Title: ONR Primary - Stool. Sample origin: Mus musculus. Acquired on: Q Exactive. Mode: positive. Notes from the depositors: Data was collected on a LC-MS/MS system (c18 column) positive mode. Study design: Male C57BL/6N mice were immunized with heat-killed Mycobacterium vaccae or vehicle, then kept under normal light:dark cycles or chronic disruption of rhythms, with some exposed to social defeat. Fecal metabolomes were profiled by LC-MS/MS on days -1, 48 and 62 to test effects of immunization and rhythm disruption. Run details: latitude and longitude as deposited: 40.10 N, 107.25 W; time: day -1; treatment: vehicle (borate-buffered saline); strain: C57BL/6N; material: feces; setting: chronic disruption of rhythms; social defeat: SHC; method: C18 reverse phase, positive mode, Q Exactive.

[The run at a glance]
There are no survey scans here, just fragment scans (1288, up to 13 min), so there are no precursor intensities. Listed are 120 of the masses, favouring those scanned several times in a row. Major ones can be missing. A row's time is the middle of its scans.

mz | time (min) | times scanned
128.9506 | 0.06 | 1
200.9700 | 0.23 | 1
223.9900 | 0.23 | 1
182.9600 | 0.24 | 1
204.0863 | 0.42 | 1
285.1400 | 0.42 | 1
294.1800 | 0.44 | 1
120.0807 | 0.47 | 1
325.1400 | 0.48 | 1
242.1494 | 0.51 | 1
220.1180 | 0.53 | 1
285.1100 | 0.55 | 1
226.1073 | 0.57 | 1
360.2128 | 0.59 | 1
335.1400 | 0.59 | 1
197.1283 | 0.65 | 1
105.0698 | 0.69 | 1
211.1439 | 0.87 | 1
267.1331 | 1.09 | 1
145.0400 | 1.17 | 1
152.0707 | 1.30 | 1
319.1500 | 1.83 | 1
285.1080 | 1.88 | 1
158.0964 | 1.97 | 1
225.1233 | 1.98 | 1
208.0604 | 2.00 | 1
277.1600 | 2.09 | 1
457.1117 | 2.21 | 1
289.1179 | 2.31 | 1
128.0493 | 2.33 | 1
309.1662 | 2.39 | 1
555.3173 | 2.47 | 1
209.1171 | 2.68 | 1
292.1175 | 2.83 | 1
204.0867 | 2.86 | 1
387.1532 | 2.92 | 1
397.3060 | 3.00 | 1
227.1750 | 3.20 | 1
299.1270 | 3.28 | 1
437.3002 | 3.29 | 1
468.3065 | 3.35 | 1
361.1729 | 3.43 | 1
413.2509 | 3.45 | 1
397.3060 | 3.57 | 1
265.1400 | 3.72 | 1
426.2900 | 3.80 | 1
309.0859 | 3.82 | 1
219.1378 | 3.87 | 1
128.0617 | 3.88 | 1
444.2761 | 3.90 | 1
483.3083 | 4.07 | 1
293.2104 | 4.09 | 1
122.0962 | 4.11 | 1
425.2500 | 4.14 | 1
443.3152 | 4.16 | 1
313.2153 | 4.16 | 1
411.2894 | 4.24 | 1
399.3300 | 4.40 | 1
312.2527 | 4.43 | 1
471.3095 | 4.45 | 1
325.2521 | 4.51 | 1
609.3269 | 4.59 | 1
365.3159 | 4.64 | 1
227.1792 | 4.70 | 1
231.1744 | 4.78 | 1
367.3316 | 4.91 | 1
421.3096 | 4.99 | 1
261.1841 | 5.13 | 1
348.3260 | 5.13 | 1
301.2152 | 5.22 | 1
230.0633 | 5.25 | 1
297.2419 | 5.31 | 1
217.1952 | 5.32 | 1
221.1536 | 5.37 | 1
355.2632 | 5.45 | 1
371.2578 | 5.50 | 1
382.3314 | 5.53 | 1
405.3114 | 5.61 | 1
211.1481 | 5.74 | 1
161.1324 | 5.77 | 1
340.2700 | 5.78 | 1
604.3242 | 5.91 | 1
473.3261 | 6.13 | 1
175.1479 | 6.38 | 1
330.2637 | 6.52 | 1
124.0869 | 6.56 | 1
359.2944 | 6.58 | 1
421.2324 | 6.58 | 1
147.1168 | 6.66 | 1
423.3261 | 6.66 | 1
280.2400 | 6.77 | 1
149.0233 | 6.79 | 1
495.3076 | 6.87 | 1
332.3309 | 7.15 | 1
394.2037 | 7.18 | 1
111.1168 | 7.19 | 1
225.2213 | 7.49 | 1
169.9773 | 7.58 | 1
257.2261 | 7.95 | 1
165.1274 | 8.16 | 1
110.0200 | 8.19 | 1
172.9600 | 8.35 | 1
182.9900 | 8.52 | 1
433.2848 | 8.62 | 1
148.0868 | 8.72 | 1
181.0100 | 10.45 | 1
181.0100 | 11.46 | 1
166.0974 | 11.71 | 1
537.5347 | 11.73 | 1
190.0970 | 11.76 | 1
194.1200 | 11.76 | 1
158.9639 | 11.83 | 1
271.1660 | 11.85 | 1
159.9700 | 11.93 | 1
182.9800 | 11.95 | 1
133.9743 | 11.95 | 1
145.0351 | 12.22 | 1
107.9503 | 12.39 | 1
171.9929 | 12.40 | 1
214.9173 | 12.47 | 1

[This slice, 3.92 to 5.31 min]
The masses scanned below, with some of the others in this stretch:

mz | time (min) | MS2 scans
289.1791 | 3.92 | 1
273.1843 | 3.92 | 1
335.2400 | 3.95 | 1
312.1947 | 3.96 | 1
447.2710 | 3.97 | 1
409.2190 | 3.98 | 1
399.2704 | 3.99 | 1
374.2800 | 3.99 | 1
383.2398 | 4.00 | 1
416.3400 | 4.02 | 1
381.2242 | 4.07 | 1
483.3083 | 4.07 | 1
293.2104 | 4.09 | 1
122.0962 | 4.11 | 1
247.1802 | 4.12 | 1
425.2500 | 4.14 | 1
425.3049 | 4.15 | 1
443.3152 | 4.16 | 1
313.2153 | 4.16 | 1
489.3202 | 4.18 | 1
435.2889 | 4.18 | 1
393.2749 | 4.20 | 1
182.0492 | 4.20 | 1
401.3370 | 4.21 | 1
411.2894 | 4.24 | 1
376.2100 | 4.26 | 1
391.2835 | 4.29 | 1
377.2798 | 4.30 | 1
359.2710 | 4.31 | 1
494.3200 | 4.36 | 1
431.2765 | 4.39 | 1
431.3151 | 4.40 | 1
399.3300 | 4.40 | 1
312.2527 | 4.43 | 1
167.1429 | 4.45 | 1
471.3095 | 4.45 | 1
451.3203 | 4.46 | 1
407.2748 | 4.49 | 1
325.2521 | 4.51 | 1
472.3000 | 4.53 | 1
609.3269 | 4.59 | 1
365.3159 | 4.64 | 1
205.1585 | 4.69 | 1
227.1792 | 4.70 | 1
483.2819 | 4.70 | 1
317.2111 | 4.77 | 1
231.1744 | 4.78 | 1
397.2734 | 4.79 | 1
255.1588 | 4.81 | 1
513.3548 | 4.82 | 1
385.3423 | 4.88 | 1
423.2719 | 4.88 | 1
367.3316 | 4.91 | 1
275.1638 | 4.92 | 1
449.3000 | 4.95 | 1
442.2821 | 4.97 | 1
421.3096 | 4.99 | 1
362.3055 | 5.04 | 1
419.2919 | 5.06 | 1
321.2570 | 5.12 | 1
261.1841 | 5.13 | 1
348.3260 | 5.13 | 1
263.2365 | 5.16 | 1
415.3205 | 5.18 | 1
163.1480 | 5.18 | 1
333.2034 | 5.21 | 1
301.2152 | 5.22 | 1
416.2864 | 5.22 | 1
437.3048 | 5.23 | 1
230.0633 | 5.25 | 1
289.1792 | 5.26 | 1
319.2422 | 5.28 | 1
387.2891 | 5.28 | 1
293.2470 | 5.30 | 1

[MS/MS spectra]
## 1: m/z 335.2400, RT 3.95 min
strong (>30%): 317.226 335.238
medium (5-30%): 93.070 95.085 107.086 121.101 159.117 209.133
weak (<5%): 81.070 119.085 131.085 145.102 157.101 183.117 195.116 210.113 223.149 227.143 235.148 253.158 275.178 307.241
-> Small ions: 159.117 C12H15+, 145.102 C11H13+, 131.085 C10H11+, 121.101 C9H13+, 119.085 C9H11+, 107.086 C8H11+, 95.085 C7H11+, 93.070 C7H9+, 81.070 C6H9+.

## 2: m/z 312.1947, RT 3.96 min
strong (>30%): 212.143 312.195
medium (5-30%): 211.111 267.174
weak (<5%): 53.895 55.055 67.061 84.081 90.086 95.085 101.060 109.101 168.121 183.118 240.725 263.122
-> Best ion formula, uncertain: C20H26NO2+. This scan alone may not settle the call. Confidence 0.87.
Assigned peaks: m/z 55.055 C4H7+; m/z 84.081 C5H10N+; m/z 95.085 C7H11+; m/z 101.060 C5H9O2+; m/z 109.101 C8H13+; m/z 211.111 C15H15O+; m/z 212.143 C15H18N+; m/z 267.174 C19H23O+ loss of CH3NO; m/z 312.195 precursor

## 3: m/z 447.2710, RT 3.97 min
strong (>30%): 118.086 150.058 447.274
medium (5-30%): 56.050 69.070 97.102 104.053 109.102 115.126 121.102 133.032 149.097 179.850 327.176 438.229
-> Small ions: 121.102 C9H13+, 118.086 C5H12NO2+, 97.102 C7H13+, 69.070 C5H9+, 56.050 C3H6N+.

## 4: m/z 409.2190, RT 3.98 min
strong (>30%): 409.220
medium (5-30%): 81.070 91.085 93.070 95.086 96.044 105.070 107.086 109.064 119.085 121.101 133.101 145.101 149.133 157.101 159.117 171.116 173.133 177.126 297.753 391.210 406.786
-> Best ion formula, uncertain: C20H34NaO7+. Confidence 0.74.
Assigned peaks: m/z 81.070 C6H9+; m/z 93.070 C7H9+; m/z 95.086 C7H11+; m/z 105.070 C8H9+; m/z 107.086 C8H11+; m/z 109.064 C7H9O+; m/z 119.085 C9H11+; m/z 121.101 C9H13+; m/z 133.101 C10H13+; m/z 145.101 C11H13+; m/z 149.133 C11H17+; m/z 157.101 C12H13+; m/z 159.117 C12H15+; m/z 171.116 C13H15+; m/z 173.133 C13H17+; m/z 391.210 C20H32NaO6+ loss of H2O; m/z 409.220 precursor

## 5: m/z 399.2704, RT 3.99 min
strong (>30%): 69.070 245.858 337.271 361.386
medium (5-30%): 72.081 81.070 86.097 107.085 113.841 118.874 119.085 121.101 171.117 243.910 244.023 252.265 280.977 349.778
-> Small ions: 171.117 C13H15+, 121.101 C9H13+, 119.085 C9H11+, 107.085 C8H11+, 86.097 C5H12N+, 81.070 C6H9+, 72.081 C4H10N+, 69.070 C5H9+. Often a marker: 86.097 (leucine or isoleucine immonium); isomers are possible.

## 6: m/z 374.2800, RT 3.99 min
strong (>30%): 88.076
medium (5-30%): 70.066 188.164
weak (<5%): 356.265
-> Composition C22H36N3O2+; not identified further. Confidence 0.96.
Assigned peaks: m/z 70.066 C4H8N+; m/z 88.076 C4H10NO+; m/z 188.164 C10H22NO2+

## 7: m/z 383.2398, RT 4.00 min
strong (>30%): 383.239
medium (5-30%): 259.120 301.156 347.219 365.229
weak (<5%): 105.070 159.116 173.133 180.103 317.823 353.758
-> Neutral losses: H2O to 365.229, 2 H2O to 347.219. Small ions: 173.133 C13H17+, 159.116 C12H15+, 105.070 C8H9+.

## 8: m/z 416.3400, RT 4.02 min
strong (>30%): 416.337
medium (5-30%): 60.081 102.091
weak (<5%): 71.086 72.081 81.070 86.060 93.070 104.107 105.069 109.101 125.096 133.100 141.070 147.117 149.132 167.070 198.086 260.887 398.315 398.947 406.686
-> Small ions: 147.117 C11H15+, 141.070 C11H9+, 125.096 C8H13O+, 109.101 C8H13+, 104.107 C5H14NO+, 102.091 C5H12NO+, 93.070 C7H9+, 86.060 C4H8NO+, 81.070 C6H9+, 72.081 C4H10N+, 71.086 C5H11+, 60.081 C3H10N+.

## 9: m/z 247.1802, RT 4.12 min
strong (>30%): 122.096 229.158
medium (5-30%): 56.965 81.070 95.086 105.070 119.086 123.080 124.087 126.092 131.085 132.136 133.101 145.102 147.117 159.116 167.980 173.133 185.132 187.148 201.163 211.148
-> Small ions: 173.133 C13H17+, 147.117 C11H15+, 145.102 C11H13+, 133.101 C10H13+, 131.085 C10H11+, 126.092 C7H12NO+, 123.080 C8H11O+, 122.096 C8H12N+, 119.086 C9H11+, 105.070 C8H9+, 95.086 C7H11+, 81.070 C6H9+.

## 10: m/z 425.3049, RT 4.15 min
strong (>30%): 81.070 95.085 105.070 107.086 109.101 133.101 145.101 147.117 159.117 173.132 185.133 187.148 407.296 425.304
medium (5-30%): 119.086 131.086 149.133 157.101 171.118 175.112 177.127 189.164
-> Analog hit: 9-acetyl-17-hydroxy-10,14-dimethyl-20-oxahexacyclo[11.9.0.0<2,10>.0<4,9>.0<14, 19>.0<19,21>]docosane | CC(=O)C12CCCCC1CC1C3CC4OC45CC(O)CCC5(C)C3CCC12C | [M+H-H2O]+ | delta +56.0262 | +C3H4O. That gives C28H41O3+. Treat the relationship as a lead only.
Assigned peaks: m/z 81.070 C6H9+; m/z 95.085 C7H11+; m/z 105.070 C8H9+; m/z 107.086 C8H11+; m/z 109.101 C8H13+; m/z 119.086 C9H11+; m/z 131.086 C10H11+; m/z 133.101 C10H13+; m/z 145.101 C11H13+; m/z 147.117 C11H15+; m/z 149.133 C11H17+; m/z 157.101 C12H13+; m/z 159.117 C12H15+; m/z 171.118 C13H15+; m/z 173.132 C13H17+; m/z 175.112 C12H15O+; m/z 177.127 C12H17O+; m/z 185.133 C14H17+; m/z 187.148 C14H19+; m/z 407.296 C28H39O2+ loss of H2O; m/z 425.304 precursor

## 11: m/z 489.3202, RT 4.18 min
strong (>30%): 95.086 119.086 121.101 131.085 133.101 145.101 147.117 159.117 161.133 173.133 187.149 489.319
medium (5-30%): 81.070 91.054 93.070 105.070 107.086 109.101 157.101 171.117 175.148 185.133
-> Likely formula C29H44O6 ([M+H]+, ion C29H45O6+). Confidence 0.80. Class: Prenol lipids.
Assigned peaks: m/z 81.070 C6H9+; m/z 91.054 C7H7+; m/z 93.070 C7H9+; m/z 95.086 C7H11+; m/z 105.070 C8H9+; m/z 107.086 C8H11+; m/z 109.101 C8H13+; m/z 119.086 C9H11+; m/z 121.101 C9H13+; m/z 131.085 C10H11+; m/z 133.101 C10H13+; m/z 145.101 C11H13+; m/z 147.117 C11H15+; m/z 157.101 C12H13+; m/z 159.117 C12H15+; m/z 161.133 C12H17+; m/z 171.117 C13H15+; m/z 173.133 C13H17+; m/z 175.148 C13H19+; m/z 185.133 C14H17+; m/z 187.149 C14H19+; m/z 489.319 precursor
Candidates for C29H44O6 [M+H]+, with the chance of each: CC1(C)CCC2(C(=O)O)CCC3=C(CCC4C3(C)CCC3C4(C)CC(O)C(O)C3(C)C(=O)O)C2C1 (28%); none of these (72%)

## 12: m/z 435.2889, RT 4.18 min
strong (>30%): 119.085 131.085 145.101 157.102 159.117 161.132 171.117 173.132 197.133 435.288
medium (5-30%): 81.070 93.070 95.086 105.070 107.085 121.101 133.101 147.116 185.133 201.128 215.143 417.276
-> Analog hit: FA 20:5 ethyl ester | [M+H]+ | delta +104.0262 | +C7H4O. Ion C29H39O3+, neutral C29H38O3. Treat the relationship as a lead only.
Assigned peaks: m/z 81.070 C6H9+; m/z 93.070 C7H9+; m/z 95.086 C7H11+; m/z 105.070 C8H9+; m/z 107.085 C8H11+; m/z 119.085 C9H11+; m/z 121.101 C9H13+; m/z 131.085 C10H11+; m/z 133.101 C10H13+; m/z 145.101 C11H13+; m/z 147.116 C11H15+; m/z 157.102 C12H13+; m/z 159.117 C12H15+; m/z 161.132 C12H17+; m/z 171.117 C13H15+; m/z 173.132 C13H17+; m/z 185.133 C14H17+; m/z 197.133 C15H17+; m/z 201.128 C14H17O+; m/z 215.143 C15H19O+; m/z 435.288 precursor

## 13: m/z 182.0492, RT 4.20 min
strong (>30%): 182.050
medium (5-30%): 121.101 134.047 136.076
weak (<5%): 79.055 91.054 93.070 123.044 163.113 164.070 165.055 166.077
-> Best ion formula, uncertain: C6H8N5S+.

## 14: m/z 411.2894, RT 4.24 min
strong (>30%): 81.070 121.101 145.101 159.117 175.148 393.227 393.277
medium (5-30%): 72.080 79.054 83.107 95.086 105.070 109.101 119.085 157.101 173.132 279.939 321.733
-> Best ion formula, uncertain: C27H39O3+. Confidence 0.67.
Assigned peaks: m/z 79.054 C6H7+; m/z 81.070 C6H9+; m/z 95.086 C7H11+; m/z 105.070 C8H9+; m/z 109.101 C8H13+; m/z 119.085 C9H11+; m/z 121.101 C9H13+; m/z 145.101 C11H13+; m/z 157.101 C12H13+; m/z 159.117 C12H15+; m/z 173.132 C13H17+; m/z 175.148 C13H19+

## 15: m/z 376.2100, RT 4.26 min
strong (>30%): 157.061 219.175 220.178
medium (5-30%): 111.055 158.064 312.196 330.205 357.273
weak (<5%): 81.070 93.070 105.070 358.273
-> Best ion formula, uncertain: C19H31NNaO5+. This ion alone may not settle the call.

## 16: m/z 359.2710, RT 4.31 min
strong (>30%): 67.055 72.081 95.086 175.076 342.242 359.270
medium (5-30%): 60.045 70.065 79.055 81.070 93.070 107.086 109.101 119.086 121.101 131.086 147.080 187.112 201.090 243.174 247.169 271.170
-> Best ion formula, uncertain: C22H35N2O2+. Confidence 0.76.
Assigned peaks: m/z 60.045 C2H6NO+; m/z 67.055 C5H7+; m/z 70.065 C4H8N+; m/z 72.081 C4H10N+; m/z 79.055 C6H7+; m/z 81.070 C6H9+; m/z 93.070 C7H9+; m/z 95.086 C7H11+; m/z 107.086 C8H11+; m/z 109.101 C8H13+; m/z 119.086 C9H11+; m/z 121.101 C9H13+; m/z 131.086 C10H11+; m/z 147.080 C10H11O+; m/z 175.076 C11H11O2+; m/z 187.112 C13H15O+; m/z 201.090 C13H13O2+; m/z 243.174 C17H23O+; m/z 247.169 C16H23O2+; m/z 271.170 C18H23O2+ loss of C4H12N2; m/z 342.242 C22H32NO2+ loss of NH3; m/z 359.270 precursor

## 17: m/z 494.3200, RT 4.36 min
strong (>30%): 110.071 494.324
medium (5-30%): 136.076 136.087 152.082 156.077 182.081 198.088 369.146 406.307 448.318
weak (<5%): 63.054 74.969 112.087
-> Likely formula C26H43N3O6 ([M+H]+, ion C26H44N3O6+). Confidence 0.90. Class: Carboxylic acids and derivatives.
Assigned peaks: m/z 110.071 C5H8N3+; m/z 112.087 C5H10N3+; m/z 136.076 C8H10NO+; m/z 136.087 C7H10N3+; m/z 152.082 C7H10N3O+; m/z 156.077 C6H10N3O2+; m/z 182.081 C9H12NO3+; m/z 198.088 C8H12N3O3+; m/z 406.307 C23H40N3O3+ loss of C3H4O3; m/z 448.318 C25H42N3O4+ loss of CH2O2; m/z 494.324 precursor
Candidates for C26H43N3O6 [M+H]+, with the chance of each: CC(=O)N(C(=O)CCCCCCCCCCCCCCCCC(=O)O)C(Cc1cnc[nH]1)C(=O)O (in silico) (17%); none of these (83%)

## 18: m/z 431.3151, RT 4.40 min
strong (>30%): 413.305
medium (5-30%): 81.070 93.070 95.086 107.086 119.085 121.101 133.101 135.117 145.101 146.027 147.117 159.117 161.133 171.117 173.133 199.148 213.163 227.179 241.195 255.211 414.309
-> Composition C27H43O4+; not identified further. Confidence 1.00. Class: Steroids and steroid derivatives.
Assigned peaks: m/z 81.070 C6H9+; m/z 93.070 C7H9+; m/z 95.086 C7H11+; m/z 107.086 C8H11+; m/z 119.085 C9H11+; m/z 121.101 C9H13+; m/z 133.101 C10H13+; m/z 135.117 C10H15+; m/z 145.101 C11H13+; m/z 147.117 C11H15+; m/z 159.117 C12H15+; m/z 161.133 C12H17+; m/z 171.117 C13H15+; m/z 173.133 C13H17+; m/z 199.148 C15H19+; m/z 213.163 C16H21+; m/z 227.179 C17H23+; m/z 241.195 C18H25+; m/z 255.211 C19H27+; m/z 413.305 C27H41O3+ loss of H2O

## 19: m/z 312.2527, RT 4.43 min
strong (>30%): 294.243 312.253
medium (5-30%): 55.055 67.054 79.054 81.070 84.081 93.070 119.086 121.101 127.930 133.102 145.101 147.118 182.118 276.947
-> Composition C18H34NO3+; not identified further. Confidence 0.97.
Assigned peaks: m/z 55.055 C4H7+; m/z 67.054 C5H7+; m/z 79.054 C6H7+; m/z 81.070 C6H9+; m/z 84.081 C5H10N+; m/z 93.070 C7H9+; m/z 119.086 C9H11+; m/z 121.101 C9H13+; m/z 133.102 C10H13+; m/z 145.101 C11H13+; m/z 147.118 C11H15+; m/z 182.118 C10H16NO2+; m/z 294.243 C18H32NO2+ loss of H2O; m/z 312.253 precursor

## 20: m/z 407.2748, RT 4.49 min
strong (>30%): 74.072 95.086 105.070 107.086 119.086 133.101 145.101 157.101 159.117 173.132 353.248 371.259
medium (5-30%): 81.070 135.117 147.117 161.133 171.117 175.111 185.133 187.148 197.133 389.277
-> Small ions: 173.132 C13H17+, 171.117 C13H15+, 161.133 C12H17+, 159.117 C12H15+, 157.101 C12H13+, 147.117 C11H15+, 145.101 C11H13+, 135.117 C10H15+, 133.101 C10H13+, 119.086 C9H11+, 107.086 C8H11+, 105.070 C8H9+, 95.086 C7H11+, 81.070 C6H9+, 74.072 C2H8N3+.

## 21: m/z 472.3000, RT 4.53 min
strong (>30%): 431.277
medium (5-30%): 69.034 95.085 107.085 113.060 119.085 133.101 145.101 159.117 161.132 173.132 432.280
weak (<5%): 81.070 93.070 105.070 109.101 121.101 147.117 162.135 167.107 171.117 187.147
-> Small ions: 173.132 C13H17+, 161.132 C12H17+, 159.117 C12H15+, 145.101 C11H13+, 133.101 C10H13+, 119.085 C9H11+, 113.060 C6H9O2+, 107.085 C8H11+, 95.085 C7H11+, 69.034 C4H5O+.

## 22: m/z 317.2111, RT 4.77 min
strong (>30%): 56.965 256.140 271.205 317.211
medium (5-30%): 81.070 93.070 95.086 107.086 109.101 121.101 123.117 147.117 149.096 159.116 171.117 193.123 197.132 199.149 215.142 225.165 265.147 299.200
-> Composition C20H29O3+; not identified further. Confidence 0.99. Class: Prenol lipids.
Assigned peaks: m/z 81.070 C6H9+; m/z 93.070 C7H9+; m/z 95.086 C7H11+; m/z 107.086 C8H11+; m/z 109.101 C8H13+; m/z 121.101 C9H13+; m/z 123.117 C9H15+; m/z 147.117 C11H15+; m/z 149.096 C10H13O+; m/z 159.116 C12H15+; m/z 171.117 C13H15+; m/z 193.123 C12H17O2+; m/z 197.132 C15H17+; m/z 199.149 C15H19+; m/z 215.142 C15H19O+; m/z 299.200 C20H27O2+ loss of H2O; m/z 317.211 precursor
Candidates, with the chance of each: C=CC1(C)CC2CCC3C(C)(C(=O)O)CCCC3(C)C2=CC1=O as [M+H]+ (13%); C=C1C(=O)C23CCC4C(C)(C(=O)O)CCCC4(C)C2CCC1C3 as [M+H]+ (9%); CC(C)C1(O)C=C2C(=O)CC3C(C)(C(=O)O)CCCC3(C)C2CC1 as [M+H-H2O]+ (8%); C=CC1(C)C=C2C(=O)CC3C(C)(C(=O)O)CCCC3(C)C2CC1 as [M+H]+ (5%); CC1(C(=O)O)CCCC2(C)C3CCC4=CCOC4CC3=CCC12 as [M+H]+ (3%); none of these (62%)

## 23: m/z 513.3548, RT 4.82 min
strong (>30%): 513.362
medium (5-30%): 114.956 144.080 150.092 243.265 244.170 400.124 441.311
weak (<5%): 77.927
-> Small ions: 150.092 C9H12NO+, 144.080 C10H10N+.

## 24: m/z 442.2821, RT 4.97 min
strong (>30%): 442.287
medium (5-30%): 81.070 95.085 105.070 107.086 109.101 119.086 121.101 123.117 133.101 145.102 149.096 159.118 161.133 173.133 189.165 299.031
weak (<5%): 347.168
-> Small ions: 173.133 C13H17+, 161.133 C12H17+, 149.096 C10H13O+, 145.102 C11H13+, 133.101 C10H13+, 123.117 C9H15+, 121.101 C9H13+, 119.086 C9H11+, 109.101 C8H13+, 107.086 C8H11+, 105.070 C8H9+, 95.085 C7H11+, 81.070 C6H9+.

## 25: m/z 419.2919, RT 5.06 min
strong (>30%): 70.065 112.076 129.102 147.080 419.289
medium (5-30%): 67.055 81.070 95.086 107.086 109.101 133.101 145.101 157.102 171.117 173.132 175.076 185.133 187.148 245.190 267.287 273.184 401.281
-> Small ions: 173.132 C13H17+, 171.117 C13H15+, 157.102 C12H13+, 145.101 C11H13+, 133.101 C10H13+, 129.102 C6H13N2O+, 112.076 C6H10NO+, 109.101 C8H13+, 107.086 C8H11+, 95.086 C7H11+, 81.070 C6H9+, 70.065 C4H8N+, 67.055 C5H7+. Often a marker: 70.065 (proline immonium); isomers are possible.

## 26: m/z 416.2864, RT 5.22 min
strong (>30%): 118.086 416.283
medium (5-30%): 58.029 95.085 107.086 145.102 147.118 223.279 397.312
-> Small ions: 145.102 C11H13+, 118.086 C5H12NO2+, 107.086 C8H11+, 95.085 C7H11+, 58.029 C2H4NO+.

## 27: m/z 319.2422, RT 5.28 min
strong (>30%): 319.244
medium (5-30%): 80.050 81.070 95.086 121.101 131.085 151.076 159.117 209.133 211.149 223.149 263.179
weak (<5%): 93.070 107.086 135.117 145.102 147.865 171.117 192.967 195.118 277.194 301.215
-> Neutral losses: C4H8 to 263.179. Candidate ion formulas, none certain: C24H31+ 0.60. If C24H31+: assigned ions: 263.179 C20H23+, 223.149 C17H19+, 211.149 C16H19+, 209.133 C16H17+, 195.118 C15H15+, 171.117 C13H15+, 159.117 C12H15+, 145.102 C11H13+, 135.117 C10H15+, 131.085 C10H11+, 121.101 C9H13+, 107.086 C8H11+, 95.086 C7H11+, 93.070 C7H9+, 81.070 C6H9+.

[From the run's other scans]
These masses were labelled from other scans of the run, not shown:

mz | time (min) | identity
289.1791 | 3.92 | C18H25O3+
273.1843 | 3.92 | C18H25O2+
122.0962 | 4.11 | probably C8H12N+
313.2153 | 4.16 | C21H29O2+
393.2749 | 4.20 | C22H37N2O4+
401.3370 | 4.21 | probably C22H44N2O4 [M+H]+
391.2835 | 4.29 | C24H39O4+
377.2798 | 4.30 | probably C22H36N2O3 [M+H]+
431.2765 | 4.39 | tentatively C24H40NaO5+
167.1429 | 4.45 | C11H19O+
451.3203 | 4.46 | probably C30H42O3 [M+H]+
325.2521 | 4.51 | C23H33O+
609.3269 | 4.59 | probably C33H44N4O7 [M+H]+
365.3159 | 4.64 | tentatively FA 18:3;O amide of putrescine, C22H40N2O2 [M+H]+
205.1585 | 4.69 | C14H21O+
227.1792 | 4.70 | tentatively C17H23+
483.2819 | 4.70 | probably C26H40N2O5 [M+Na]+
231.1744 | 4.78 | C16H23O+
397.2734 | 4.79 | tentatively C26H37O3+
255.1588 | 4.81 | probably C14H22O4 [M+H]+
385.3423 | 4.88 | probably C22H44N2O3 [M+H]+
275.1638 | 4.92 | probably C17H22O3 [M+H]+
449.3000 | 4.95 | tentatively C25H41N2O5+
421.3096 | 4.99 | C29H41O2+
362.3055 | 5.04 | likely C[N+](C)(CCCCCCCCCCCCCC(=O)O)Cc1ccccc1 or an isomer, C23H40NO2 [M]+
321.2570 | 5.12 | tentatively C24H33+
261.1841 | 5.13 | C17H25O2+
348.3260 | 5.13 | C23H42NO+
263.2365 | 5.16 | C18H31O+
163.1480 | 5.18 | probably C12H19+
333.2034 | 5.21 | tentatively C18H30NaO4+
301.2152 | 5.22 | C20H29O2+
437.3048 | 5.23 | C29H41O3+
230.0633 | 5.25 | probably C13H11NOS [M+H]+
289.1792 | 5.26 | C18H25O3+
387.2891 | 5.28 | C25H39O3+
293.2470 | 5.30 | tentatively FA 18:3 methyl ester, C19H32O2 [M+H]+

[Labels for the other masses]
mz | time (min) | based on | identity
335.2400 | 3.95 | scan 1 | unknown
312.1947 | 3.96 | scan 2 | tentatively C20H26NO2+
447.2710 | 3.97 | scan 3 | unknown
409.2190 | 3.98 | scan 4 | tentatively C20H34NaO7+
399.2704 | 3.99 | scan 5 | unknown
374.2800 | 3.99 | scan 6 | C22H36N3O2+
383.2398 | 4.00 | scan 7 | unknown
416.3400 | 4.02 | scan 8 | unknown
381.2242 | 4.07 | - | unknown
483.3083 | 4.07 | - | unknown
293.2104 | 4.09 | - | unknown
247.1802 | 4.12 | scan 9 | unknown
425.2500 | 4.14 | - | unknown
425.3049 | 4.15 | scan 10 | C28H41O3+
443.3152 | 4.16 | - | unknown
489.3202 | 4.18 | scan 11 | probably C29H44O6 [M+H]+
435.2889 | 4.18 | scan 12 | probably C29H38O3 [M+H]+
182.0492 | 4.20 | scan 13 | tentatively C6H8N5S+
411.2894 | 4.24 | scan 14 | tentatively C27H39O3+
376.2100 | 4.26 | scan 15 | tentatively C19H31NNaO5+
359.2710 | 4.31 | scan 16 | tentatively C22H35N2O2+
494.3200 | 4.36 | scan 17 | probably C26H43N3O6 [M+H]+
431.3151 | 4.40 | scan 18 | C27H43O4+
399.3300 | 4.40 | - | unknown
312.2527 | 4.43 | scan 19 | C18H34NO3+
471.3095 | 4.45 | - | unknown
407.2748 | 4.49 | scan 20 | unknown
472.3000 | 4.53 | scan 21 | unknown
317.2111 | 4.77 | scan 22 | C20H29O3+
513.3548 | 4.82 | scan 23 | unknown
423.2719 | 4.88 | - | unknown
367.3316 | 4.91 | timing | probably [M+H-H2O]+ of the molecule that gives 385.3423 (C22H44N2O3)
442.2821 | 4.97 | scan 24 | unknown
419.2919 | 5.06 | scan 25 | unknown
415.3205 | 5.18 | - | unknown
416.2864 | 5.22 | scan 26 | unknown
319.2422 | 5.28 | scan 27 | unknown

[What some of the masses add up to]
- At 4.88 min, 2 masses probably come from one molecule, C22H44N2O3: 385.3423 [M+H]+ and 367.3316 [M+H-H2O]+.